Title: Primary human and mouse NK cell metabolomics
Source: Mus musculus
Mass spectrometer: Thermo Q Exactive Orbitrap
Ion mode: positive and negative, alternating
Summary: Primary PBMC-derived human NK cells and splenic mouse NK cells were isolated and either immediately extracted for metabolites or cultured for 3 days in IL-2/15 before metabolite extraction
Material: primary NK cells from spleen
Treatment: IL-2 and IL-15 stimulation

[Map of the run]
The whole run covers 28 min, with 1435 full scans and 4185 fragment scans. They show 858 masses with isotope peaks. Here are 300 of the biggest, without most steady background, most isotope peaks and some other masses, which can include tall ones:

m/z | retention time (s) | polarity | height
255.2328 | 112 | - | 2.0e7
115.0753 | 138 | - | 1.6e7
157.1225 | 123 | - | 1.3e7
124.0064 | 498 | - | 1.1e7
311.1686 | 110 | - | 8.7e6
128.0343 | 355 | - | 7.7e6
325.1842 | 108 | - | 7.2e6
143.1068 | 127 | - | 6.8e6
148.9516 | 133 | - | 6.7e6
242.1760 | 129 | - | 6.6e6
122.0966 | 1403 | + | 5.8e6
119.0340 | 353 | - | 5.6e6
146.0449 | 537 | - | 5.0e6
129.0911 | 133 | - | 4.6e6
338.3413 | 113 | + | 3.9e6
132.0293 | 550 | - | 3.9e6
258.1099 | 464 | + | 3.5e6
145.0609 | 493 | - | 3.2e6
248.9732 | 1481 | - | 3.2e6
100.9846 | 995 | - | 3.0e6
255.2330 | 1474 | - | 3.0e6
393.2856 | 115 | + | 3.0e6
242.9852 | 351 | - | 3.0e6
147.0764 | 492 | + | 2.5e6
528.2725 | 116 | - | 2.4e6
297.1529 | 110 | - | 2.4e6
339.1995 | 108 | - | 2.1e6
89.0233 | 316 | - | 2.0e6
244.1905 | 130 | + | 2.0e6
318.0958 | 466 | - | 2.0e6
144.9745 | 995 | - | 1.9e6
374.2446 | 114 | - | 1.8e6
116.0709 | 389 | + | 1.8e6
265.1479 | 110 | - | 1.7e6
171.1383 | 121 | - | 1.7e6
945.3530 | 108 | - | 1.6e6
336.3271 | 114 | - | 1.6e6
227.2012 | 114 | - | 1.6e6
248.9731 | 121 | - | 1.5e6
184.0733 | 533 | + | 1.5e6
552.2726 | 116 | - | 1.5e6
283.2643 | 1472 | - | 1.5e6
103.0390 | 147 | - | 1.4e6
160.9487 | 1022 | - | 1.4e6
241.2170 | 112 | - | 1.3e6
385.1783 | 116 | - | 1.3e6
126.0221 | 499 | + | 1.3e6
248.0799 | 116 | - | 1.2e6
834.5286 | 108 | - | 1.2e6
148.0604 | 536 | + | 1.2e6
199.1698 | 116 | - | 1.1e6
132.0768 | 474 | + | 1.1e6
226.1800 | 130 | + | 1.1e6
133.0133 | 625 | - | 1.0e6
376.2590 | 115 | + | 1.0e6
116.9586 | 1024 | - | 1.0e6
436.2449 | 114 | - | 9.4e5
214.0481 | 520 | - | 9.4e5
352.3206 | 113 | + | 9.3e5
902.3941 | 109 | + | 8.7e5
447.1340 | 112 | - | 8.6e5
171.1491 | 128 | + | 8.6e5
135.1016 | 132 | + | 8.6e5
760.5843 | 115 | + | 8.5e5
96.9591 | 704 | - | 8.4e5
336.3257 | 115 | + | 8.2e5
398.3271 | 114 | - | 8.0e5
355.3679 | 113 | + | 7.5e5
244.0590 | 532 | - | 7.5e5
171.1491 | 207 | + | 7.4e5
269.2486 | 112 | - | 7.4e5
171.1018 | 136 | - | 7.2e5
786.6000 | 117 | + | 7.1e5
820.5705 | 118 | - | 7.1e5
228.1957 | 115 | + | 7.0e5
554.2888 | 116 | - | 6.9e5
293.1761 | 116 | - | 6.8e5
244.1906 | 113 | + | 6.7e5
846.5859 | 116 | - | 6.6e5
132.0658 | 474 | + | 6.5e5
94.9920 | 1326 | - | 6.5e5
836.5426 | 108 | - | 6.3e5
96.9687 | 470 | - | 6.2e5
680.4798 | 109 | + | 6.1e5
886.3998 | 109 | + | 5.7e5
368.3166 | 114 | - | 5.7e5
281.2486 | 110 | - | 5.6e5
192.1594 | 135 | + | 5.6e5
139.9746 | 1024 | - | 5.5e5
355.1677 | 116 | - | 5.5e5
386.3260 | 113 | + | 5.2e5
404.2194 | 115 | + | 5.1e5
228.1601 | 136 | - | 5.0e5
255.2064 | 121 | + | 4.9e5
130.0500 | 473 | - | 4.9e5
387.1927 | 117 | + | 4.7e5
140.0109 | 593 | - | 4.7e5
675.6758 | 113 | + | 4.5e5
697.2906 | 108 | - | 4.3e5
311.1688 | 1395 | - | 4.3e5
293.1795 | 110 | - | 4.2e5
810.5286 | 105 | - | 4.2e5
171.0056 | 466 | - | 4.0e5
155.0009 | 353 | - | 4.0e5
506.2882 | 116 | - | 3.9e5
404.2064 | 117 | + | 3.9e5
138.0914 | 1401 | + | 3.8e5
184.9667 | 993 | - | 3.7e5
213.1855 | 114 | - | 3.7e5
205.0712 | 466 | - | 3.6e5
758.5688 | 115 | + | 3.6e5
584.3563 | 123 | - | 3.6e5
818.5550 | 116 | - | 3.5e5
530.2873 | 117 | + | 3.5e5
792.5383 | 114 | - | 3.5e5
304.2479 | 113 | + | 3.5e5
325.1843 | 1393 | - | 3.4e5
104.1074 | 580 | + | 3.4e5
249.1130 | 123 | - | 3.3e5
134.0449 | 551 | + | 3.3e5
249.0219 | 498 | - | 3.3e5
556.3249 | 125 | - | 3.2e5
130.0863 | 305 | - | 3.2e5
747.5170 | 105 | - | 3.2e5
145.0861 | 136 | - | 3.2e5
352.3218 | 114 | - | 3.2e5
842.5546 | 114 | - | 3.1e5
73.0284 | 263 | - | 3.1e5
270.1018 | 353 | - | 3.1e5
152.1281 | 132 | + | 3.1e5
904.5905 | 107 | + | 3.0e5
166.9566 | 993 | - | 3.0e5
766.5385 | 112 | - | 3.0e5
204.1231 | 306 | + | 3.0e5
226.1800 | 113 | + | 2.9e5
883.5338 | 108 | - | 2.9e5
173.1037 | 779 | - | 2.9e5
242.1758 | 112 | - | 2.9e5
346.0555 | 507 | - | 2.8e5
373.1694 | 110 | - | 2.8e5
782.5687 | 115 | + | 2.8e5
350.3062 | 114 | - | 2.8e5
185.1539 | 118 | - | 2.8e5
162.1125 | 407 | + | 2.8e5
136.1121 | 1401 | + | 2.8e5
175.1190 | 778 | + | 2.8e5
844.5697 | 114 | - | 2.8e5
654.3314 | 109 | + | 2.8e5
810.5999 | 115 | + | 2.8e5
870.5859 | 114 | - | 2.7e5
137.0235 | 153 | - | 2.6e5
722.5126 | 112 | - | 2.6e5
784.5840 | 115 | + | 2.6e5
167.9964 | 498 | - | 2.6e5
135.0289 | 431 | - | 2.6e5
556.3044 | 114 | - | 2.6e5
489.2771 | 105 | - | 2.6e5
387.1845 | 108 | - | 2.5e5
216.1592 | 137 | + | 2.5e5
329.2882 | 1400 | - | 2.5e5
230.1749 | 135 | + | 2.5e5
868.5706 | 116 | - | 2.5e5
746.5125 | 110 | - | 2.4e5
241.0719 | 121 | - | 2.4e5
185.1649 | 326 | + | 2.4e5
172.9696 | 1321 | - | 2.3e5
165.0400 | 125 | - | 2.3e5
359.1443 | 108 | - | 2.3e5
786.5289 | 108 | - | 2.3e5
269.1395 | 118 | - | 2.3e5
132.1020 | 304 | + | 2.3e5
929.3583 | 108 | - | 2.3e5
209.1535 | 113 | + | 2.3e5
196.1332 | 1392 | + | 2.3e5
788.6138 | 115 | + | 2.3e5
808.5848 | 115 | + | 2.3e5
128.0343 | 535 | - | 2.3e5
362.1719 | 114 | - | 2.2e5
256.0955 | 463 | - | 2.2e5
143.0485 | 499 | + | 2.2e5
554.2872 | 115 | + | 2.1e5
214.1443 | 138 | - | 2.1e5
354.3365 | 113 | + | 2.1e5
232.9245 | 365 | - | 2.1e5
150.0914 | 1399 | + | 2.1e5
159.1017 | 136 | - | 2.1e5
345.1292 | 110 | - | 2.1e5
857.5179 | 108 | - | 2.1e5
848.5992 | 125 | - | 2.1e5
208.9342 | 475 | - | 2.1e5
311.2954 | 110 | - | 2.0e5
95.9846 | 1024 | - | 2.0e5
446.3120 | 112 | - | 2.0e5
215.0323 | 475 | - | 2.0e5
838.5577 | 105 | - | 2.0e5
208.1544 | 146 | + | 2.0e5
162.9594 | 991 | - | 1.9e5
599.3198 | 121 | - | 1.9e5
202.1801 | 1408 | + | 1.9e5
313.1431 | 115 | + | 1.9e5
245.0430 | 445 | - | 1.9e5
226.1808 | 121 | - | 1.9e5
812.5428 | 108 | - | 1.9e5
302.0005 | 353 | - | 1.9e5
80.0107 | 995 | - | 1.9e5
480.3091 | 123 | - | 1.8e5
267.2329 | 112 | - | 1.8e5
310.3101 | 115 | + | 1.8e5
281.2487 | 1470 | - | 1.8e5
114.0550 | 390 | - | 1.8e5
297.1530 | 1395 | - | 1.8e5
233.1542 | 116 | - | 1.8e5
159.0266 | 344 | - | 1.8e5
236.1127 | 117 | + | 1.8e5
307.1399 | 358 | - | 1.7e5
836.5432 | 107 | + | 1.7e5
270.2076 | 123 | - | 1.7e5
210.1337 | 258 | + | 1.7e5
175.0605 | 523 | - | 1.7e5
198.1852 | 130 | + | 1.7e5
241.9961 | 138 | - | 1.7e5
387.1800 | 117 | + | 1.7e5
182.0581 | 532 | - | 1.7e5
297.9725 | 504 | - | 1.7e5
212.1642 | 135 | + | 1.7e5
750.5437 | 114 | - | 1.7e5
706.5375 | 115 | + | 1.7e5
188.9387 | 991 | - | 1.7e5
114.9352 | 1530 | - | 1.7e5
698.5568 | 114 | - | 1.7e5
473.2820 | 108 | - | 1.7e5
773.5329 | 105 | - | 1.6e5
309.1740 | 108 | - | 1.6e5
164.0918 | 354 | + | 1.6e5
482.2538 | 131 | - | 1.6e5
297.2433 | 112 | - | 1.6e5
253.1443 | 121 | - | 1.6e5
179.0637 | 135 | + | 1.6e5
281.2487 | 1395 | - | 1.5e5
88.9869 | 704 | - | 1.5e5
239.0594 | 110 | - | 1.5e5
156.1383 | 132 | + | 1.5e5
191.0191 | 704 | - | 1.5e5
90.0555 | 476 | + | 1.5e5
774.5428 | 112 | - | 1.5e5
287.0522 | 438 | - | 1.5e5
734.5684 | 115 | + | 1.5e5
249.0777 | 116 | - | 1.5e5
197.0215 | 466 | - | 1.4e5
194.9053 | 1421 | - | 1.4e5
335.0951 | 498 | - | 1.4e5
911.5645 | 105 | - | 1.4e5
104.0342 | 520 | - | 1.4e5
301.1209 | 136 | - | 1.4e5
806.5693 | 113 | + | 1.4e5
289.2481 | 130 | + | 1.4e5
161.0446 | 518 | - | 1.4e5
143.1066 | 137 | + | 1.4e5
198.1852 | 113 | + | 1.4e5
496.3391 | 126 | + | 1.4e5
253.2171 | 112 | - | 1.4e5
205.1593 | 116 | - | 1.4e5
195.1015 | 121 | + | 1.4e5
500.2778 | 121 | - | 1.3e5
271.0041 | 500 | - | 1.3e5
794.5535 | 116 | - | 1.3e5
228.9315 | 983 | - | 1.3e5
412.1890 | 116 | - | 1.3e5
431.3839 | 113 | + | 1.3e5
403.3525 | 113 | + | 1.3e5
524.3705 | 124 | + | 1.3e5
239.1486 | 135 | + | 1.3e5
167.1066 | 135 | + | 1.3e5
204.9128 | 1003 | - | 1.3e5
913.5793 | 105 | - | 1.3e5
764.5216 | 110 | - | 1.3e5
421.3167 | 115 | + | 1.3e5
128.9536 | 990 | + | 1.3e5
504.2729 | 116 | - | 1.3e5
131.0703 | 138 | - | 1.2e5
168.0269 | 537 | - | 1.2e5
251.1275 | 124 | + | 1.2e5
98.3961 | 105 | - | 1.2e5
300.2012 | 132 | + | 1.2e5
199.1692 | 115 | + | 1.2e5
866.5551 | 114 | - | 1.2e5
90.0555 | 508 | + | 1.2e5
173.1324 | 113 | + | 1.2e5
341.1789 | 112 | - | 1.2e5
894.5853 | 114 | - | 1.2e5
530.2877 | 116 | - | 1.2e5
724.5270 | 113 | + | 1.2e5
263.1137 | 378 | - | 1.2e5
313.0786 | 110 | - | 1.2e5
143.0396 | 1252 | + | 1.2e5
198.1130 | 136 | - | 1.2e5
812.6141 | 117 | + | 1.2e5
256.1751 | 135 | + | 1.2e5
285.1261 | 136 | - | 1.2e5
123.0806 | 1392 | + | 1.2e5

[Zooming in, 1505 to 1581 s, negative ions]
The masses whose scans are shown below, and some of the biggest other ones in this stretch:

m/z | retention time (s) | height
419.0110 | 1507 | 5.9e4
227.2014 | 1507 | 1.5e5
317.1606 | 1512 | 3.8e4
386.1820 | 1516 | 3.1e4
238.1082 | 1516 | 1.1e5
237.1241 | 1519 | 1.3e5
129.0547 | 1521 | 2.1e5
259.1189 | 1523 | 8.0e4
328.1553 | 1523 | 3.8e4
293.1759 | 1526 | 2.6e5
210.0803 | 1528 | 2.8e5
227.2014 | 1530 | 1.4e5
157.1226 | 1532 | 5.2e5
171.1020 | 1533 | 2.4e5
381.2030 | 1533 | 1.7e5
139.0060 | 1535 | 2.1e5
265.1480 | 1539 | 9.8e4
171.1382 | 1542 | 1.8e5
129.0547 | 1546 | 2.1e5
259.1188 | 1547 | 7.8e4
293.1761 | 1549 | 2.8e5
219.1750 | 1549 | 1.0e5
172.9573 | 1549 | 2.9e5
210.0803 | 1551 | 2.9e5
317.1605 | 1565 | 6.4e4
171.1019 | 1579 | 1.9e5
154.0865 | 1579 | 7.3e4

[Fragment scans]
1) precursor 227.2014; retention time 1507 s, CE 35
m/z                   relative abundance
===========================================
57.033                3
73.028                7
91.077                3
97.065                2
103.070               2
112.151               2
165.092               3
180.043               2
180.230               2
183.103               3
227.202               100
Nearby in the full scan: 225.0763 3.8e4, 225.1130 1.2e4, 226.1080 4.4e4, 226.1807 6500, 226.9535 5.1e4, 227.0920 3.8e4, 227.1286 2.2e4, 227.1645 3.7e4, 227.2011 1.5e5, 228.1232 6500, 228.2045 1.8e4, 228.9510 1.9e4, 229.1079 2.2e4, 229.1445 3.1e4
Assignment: Tentative composition C14H27O2-. The spectrum may be mixed.

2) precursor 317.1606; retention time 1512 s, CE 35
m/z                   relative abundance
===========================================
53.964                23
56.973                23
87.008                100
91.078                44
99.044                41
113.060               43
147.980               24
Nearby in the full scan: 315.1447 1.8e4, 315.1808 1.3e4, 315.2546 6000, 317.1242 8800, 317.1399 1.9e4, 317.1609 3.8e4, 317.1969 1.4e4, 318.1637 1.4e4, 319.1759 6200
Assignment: Fragments with one fitting formula: 91.078 C4H11O2-, 87.008 C3H3O3-. No formula scored well. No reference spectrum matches. The spectrum may be mixed.

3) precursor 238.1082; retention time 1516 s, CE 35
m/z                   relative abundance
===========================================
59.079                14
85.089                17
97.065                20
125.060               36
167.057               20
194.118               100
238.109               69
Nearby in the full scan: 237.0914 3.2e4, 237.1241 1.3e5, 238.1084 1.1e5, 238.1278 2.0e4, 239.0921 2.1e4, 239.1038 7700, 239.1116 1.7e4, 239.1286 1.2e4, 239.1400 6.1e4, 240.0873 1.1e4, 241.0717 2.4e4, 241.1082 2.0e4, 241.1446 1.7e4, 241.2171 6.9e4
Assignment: Precursor loses CO2 to 194.118. Candidate ion formulas, none certain: C12H16NO4- 0.90. If right, neutral C12H17NO4, [M-H]-. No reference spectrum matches.

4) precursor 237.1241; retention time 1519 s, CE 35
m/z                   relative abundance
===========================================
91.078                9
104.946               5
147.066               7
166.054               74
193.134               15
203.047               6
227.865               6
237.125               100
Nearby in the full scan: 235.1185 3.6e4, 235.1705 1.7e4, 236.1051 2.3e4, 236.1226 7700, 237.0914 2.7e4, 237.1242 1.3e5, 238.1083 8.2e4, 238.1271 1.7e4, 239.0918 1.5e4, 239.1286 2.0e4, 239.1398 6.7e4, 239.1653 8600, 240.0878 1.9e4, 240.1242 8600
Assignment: Precursor loses CO2 to 193.134. Candidate ion formulas, none certain: C12H17N2O3- 0.76. If right, neutral C12H18N2O3, [M-H]-. Assuming C12H17N2O3-: assigned ions: 193.134 C11H17N2O-, 91.078 C4H11O2-. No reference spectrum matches.

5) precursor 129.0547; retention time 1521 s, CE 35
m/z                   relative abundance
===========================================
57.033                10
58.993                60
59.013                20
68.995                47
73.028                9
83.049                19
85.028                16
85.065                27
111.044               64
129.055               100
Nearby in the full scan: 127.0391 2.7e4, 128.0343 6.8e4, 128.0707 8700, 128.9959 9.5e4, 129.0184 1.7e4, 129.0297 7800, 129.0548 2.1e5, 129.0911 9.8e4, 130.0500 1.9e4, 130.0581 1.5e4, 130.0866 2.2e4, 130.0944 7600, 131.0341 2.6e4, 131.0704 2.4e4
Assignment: Precursor loses H2O to 111.044, CO2 to 85.065, CH2O2 to 83.049. Fragments: 111.044 C6H7O2-, 85.065 C5H9O-, 85.028 C4H5O2-, 83.049 C5H7O-, 59.013 C2H3O2-, 57.033 C3H5O-. Tentative composition C6H9O3-. Confidence 0.77. The spectrum may be mixed.

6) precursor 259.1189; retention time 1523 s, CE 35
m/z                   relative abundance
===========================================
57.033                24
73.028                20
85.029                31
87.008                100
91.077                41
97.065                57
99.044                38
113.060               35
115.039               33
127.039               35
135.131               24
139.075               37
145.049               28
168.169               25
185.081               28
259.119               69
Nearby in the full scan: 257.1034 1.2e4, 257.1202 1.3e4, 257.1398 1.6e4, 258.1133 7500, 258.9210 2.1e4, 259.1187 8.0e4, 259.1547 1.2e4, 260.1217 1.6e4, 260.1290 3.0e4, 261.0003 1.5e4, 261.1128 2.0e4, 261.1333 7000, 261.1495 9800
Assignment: Precursor loses C6H10O4 to 113.060, C6H10O5 to 97.065. Candidate ion formulas, none certain: C12H19O6- 0.86. Assuming C12H19O6-: peaks explained: 99.044 C5H7O2-, 97.065 C6H9O-, 91.077 C4H11O2-, 87.008 C3H3O3-. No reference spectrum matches.

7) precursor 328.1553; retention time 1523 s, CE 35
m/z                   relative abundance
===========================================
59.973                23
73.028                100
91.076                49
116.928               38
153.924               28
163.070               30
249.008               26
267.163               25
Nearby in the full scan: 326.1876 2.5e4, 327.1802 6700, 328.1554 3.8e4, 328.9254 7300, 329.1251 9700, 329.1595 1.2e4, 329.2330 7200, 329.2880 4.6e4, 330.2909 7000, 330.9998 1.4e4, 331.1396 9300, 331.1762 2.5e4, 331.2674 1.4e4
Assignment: Tentative composition C19H22NO4-. Confidence 0.50.

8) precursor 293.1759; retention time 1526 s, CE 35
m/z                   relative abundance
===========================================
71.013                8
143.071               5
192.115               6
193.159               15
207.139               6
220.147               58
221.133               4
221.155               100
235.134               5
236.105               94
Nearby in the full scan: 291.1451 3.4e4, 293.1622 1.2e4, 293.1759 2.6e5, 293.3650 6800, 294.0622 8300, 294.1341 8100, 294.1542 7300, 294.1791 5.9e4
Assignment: Assigned product ions: 221.155 C14H21O2-, 193.159 C13H21O-. Tentatively CC(C)(C)C1=CC(O)(CCC(=O)O)C=C(C(C)(C)C)C1=O or a related isomer (C17H26O4, [M-H]-). Confidence 0.51.
Structure candidates for C17H26O4 [M-H]-, most likely first: CC(C)(C)C1=CC(O)(CCC(=O)O)C=C(C(C)(C)C)C1=O 0.34; 2-(3,5-ditert-butyl-4-hydroxyphenoxy)propanoic acid, CC(Oc1cc(C(C)(C)C)c(O)c(C(C)(C)C)c1)C(=O)O 0.10; other 0.56

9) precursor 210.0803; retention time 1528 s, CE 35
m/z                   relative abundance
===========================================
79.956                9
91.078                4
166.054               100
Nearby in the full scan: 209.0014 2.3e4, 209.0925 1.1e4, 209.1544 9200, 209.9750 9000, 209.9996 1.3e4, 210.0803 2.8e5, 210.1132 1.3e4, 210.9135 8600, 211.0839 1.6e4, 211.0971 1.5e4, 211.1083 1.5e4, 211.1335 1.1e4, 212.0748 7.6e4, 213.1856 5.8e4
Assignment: Candidate ion formulas, none certain: C7H16NO4S- 0.71. If right, neutral C7H17NO4S, [M-H]-. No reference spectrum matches.

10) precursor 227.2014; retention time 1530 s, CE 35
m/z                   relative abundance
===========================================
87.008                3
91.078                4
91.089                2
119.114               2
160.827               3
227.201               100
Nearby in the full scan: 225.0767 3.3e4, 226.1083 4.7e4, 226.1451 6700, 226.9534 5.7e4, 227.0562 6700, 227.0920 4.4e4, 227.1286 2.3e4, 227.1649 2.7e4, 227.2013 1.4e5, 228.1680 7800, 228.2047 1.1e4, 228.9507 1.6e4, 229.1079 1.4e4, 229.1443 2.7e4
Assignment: Tentative composition C14H27O2-. The spectrum may be mixed.

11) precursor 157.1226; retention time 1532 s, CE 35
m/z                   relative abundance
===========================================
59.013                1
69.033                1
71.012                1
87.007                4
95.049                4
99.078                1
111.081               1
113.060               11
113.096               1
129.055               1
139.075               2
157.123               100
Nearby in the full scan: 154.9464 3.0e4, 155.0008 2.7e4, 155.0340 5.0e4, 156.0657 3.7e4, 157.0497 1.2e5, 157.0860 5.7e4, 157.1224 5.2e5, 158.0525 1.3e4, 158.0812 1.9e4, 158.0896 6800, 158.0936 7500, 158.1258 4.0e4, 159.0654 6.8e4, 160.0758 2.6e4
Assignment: Fragments with one fitting formula: 59.013 C2H3O2-. No formula scored well. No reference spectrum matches.

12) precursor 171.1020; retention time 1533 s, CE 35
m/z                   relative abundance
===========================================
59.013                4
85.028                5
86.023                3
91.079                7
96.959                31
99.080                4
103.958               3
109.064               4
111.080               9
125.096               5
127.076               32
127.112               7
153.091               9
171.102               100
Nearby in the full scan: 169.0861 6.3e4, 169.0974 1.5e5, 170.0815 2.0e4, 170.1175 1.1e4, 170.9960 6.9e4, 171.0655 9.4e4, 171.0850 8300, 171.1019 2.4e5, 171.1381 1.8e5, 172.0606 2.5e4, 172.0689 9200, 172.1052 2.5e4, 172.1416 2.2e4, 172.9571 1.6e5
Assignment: Tentative composition C9H15O3-. Confidence 0.37. The spectrum may be mixed.

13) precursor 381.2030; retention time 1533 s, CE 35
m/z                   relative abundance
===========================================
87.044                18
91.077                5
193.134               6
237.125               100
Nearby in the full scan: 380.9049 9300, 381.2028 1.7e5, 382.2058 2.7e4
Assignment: Candidate ion formulas, none certain: C19H29N2O6- 0.53. If right, neutral C19H30N2O6, [M-H]-. Assuming C19H29N2O6-: assigned ions: 237.125 C12H17N2O3-, 87.044 C4H7O2-. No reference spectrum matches.

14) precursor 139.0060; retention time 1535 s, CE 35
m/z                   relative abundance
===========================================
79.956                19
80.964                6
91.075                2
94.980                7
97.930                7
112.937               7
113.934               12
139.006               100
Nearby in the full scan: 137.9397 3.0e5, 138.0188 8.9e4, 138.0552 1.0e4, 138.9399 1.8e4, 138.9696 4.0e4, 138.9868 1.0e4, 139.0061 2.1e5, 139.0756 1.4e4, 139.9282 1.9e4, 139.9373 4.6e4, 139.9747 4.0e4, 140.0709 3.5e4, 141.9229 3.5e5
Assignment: Likely inorganic or metal-containing ion. Confidence 0.80.

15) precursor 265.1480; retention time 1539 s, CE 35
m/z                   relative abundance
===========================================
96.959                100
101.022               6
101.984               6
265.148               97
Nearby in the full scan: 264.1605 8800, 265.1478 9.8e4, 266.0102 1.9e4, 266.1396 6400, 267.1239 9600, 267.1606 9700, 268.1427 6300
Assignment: Tentative composition C12H25O4S-. Confidence 0.54.

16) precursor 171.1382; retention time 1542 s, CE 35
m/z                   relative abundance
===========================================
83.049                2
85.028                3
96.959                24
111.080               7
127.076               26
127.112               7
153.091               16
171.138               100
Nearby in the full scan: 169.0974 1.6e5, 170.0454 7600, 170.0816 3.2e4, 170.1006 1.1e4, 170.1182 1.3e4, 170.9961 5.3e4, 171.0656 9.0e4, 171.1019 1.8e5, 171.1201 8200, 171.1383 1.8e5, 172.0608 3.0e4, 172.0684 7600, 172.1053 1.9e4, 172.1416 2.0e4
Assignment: Tentative composition C10H19O2-. Confidence 0.73. The spectrum may be mixed.

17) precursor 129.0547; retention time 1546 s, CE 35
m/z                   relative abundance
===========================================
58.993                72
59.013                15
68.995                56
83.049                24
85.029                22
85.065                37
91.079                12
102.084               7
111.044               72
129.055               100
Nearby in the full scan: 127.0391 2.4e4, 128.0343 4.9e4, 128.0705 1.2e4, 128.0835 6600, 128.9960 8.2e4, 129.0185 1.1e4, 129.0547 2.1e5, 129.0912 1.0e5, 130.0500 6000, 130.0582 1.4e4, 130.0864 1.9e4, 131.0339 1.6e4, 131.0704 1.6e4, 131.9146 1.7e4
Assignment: Precursor loses H2O to 111.044, CO2 to 85.065, CH2O2 to 83.049. Tentative composition C6H9O3-. Confidence 0.77.

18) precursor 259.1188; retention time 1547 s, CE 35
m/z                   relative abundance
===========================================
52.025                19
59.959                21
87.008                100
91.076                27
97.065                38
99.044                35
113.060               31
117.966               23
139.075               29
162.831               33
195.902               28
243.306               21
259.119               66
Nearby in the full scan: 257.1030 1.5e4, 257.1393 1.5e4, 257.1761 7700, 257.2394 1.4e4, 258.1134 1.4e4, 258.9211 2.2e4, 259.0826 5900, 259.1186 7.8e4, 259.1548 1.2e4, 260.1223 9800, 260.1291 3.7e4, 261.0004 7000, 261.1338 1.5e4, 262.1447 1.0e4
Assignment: Precursor loses C6H10O4 to 113.060, C6H10O5 to 97.065. Fragments with one fitting formula: 91.076 C4H11O2-, 87.008 C3H3O3-. Candidate ion formulas, none certain: C12H19O6- 0.69. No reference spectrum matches.

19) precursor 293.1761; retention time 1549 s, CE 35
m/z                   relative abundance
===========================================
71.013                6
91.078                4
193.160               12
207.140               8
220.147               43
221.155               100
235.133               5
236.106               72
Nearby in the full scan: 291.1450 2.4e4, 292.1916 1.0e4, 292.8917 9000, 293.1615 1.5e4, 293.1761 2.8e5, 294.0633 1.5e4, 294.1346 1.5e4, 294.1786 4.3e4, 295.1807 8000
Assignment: Assigned product ions: 235.133 C14H19O3-, 221.155 C14H21O2-, 207.140 C13H19O2-, 193.160 C13H21O-, 91.078 C4H11O2-, 71.013 C3H3O2-. Tentatively CC(C)(C)C1=CC(O)(CCC(=O)O)C=C(C(C)(C)C)C1=O or a related isomer (C17H26O4, [M-H]-). Confidence 0.51.
Structure candidates for C17H26O4 [M-H]-, most likely first: CC(C)(C)C1=CC(O)(CCC(=O)O)C=C(C(C)(C)C)C1=O 0.34; 2-(3,5-ditert-butyl-4-hydroxyphenoxy)propanoic acid, CC(Oc1cc(C(C)(C)C)c(O)c(C(C)(C)C)c1)C(=O)O 0.10; other 0.56

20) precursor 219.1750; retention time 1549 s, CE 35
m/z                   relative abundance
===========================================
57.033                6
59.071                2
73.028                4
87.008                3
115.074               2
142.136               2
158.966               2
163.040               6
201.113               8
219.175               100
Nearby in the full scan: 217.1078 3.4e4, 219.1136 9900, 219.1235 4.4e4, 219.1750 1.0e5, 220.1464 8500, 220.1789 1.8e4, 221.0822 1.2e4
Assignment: Fragments with one fitting formula: 57.033 C3H5O-. No formula scored well. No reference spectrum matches.

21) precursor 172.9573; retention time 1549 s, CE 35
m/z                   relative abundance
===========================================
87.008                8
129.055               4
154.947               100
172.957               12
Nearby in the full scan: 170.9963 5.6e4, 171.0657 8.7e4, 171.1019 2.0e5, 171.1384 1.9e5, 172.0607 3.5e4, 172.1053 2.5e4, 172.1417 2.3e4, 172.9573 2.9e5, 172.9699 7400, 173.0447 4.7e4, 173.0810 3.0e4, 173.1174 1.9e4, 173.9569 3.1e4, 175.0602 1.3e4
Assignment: Precursor loses H2O to 154.947. Candidate ion formulas, none certain: C7H3Cl2O- 0.63. If right, neutral C7H4Cl2O, [M-H]-. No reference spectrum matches.

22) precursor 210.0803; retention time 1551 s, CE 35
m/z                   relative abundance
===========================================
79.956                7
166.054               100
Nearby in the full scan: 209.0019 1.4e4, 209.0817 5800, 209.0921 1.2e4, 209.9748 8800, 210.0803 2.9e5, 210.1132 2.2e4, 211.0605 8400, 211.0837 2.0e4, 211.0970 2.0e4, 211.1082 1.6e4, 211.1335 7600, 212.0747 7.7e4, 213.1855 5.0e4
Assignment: Candidate ion formulas, none certain: C7H16NO4S- 0.76. If right, neutral C7H17NO4S, [M-H]-. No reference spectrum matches.

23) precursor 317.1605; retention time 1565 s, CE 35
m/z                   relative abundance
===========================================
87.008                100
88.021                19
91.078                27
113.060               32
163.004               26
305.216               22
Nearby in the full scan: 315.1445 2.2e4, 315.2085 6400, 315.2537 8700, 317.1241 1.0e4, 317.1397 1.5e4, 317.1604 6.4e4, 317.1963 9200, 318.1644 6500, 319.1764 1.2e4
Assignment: Fragments with one fitting formula: 91.078 C4H11O2-, 87.008 C3H3O3-. Candidate ion formulas, none certain: C16H21N4O3- 0.14. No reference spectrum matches.

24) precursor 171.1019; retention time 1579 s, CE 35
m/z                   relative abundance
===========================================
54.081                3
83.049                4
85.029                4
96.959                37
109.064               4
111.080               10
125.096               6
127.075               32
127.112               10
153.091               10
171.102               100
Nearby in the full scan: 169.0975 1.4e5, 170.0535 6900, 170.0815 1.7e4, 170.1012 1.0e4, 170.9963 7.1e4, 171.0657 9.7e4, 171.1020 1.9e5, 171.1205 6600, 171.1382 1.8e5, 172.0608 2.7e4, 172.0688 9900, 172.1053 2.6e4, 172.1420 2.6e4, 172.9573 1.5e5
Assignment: Tentative composition C9H15O3-. Confidence 0.90. The spectrum may be mixed.

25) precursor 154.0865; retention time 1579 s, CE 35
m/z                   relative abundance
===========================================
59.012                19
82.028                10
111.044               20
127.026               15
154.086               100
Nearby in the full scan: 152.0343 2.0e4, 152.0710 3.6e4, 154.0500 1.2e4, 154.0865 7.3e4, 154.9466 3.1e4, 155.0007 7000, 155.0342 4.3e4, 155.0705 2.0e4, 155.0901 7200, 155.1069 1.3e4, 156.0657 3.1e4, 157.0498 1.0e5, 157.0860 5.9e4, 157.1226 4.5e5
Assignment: Assigned product ions: 111.044 C6H7O2-, 82.028 C4H4NO-, 59.012 C2H3O2-. Tentative composition C8H12NO2-. Confidence 0.51.
Structure candidates for C8H13NO2 [M-H]-, most likely first: Arecoline, COC(=O)C1=CCCN(C)C1 0.41; other 0.59

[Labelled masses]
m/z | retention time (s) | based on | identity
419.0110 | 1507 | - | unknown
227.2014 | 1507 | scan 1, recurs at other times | tentatively C14H27O2- (the spectrum may be mixed) (perhaps background, or a peak's tail)
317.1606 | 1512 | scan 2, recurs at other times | unknown (perhaps background, or a peak's tail)
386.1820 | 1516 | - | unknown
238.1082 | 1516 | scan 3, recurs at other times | unknown (perhaps background, or a peak's tail)
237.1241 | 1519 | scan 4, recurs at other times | unknown (perhaps background, or a peak's tail)
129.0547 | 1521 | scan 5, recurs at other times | tentatively C6H9O3- (the spectrum may be mixed) (perhaps background, or a peak's tail)
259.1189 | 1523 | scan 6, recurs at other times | unknown (perhaps background, or a peak's tail)
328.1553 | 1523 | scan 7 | tentatively C19H22NO4-
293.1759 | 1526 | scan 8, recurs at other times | tentatively CC(C)(C)C1=CC(O)(CCC(=O)O)C=C(C(C)(C)C)C1=O or an isomer, C17H26O4 [M-H]-, usually a lab contaminant (perhaps background, or a peak's tail)
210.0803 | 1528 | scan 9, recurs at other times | unknown (perhaps background, or a peak's tail)
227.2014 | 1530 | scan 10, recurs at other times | tentatively C14H27O2- (the spectrum may be mixed) (perhaps background, or a peak's tail)
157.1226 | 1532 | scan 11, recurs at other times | unknown (perhaps background, or a peak's tail)
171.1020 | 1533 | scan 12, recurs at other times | tentatively C9H15O3- (the spectrum may be mixed) (perhaps background, or a peak's tail)
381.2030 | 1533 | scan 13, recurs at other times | unknown (perhaps background, or a peak's tail)
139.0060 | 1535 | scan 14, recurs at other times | probably an inorganic or metal-containing ion (perhaps background, or a peak's tail)
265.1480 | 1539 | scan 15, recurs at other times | tentatively C12H25O4S- (perhaps background, or a peak's tail)
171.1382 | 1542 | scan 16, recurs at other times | tentatively C10H19O2- (the spectrum may be mixed) (perhaps background, or a peak's tail)
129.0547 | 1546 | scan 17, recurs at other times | tentatively C6H9O3- (perhaps background, or a peak's tail)
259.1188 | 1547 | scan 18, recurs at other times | unknown (perhaps background, or a peak's tail)
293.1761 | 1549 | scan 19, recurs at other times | tentatively CC(C)(C)C1=CC(O)(CCC(=O)O)C=C(C(C)(C)C)C1=O or an isomer, C17H26O4 [M-H]-, usually a lab contaminant (perhaps background, or a peak's tail)
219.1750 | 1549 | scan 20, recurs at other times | unknown (perhaps background, or a peak's tail)
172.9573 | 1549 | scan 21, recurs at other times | unknown (perhaps background, or a peak's tail)
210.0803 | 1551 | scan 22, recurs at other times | unknown (perhaps background, or a peak's tail)
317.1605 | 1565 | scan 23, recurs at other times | unknown (perhaps background, or a peak's tail)
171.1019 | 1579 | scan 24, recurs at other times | tentatively C9H15O3- (the spectrum may be mixed) (perhaps background, or a peak's tail)
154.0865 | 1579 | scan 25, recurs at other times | tentatively C8H12NO2- (perhaps background, or a peak's tail)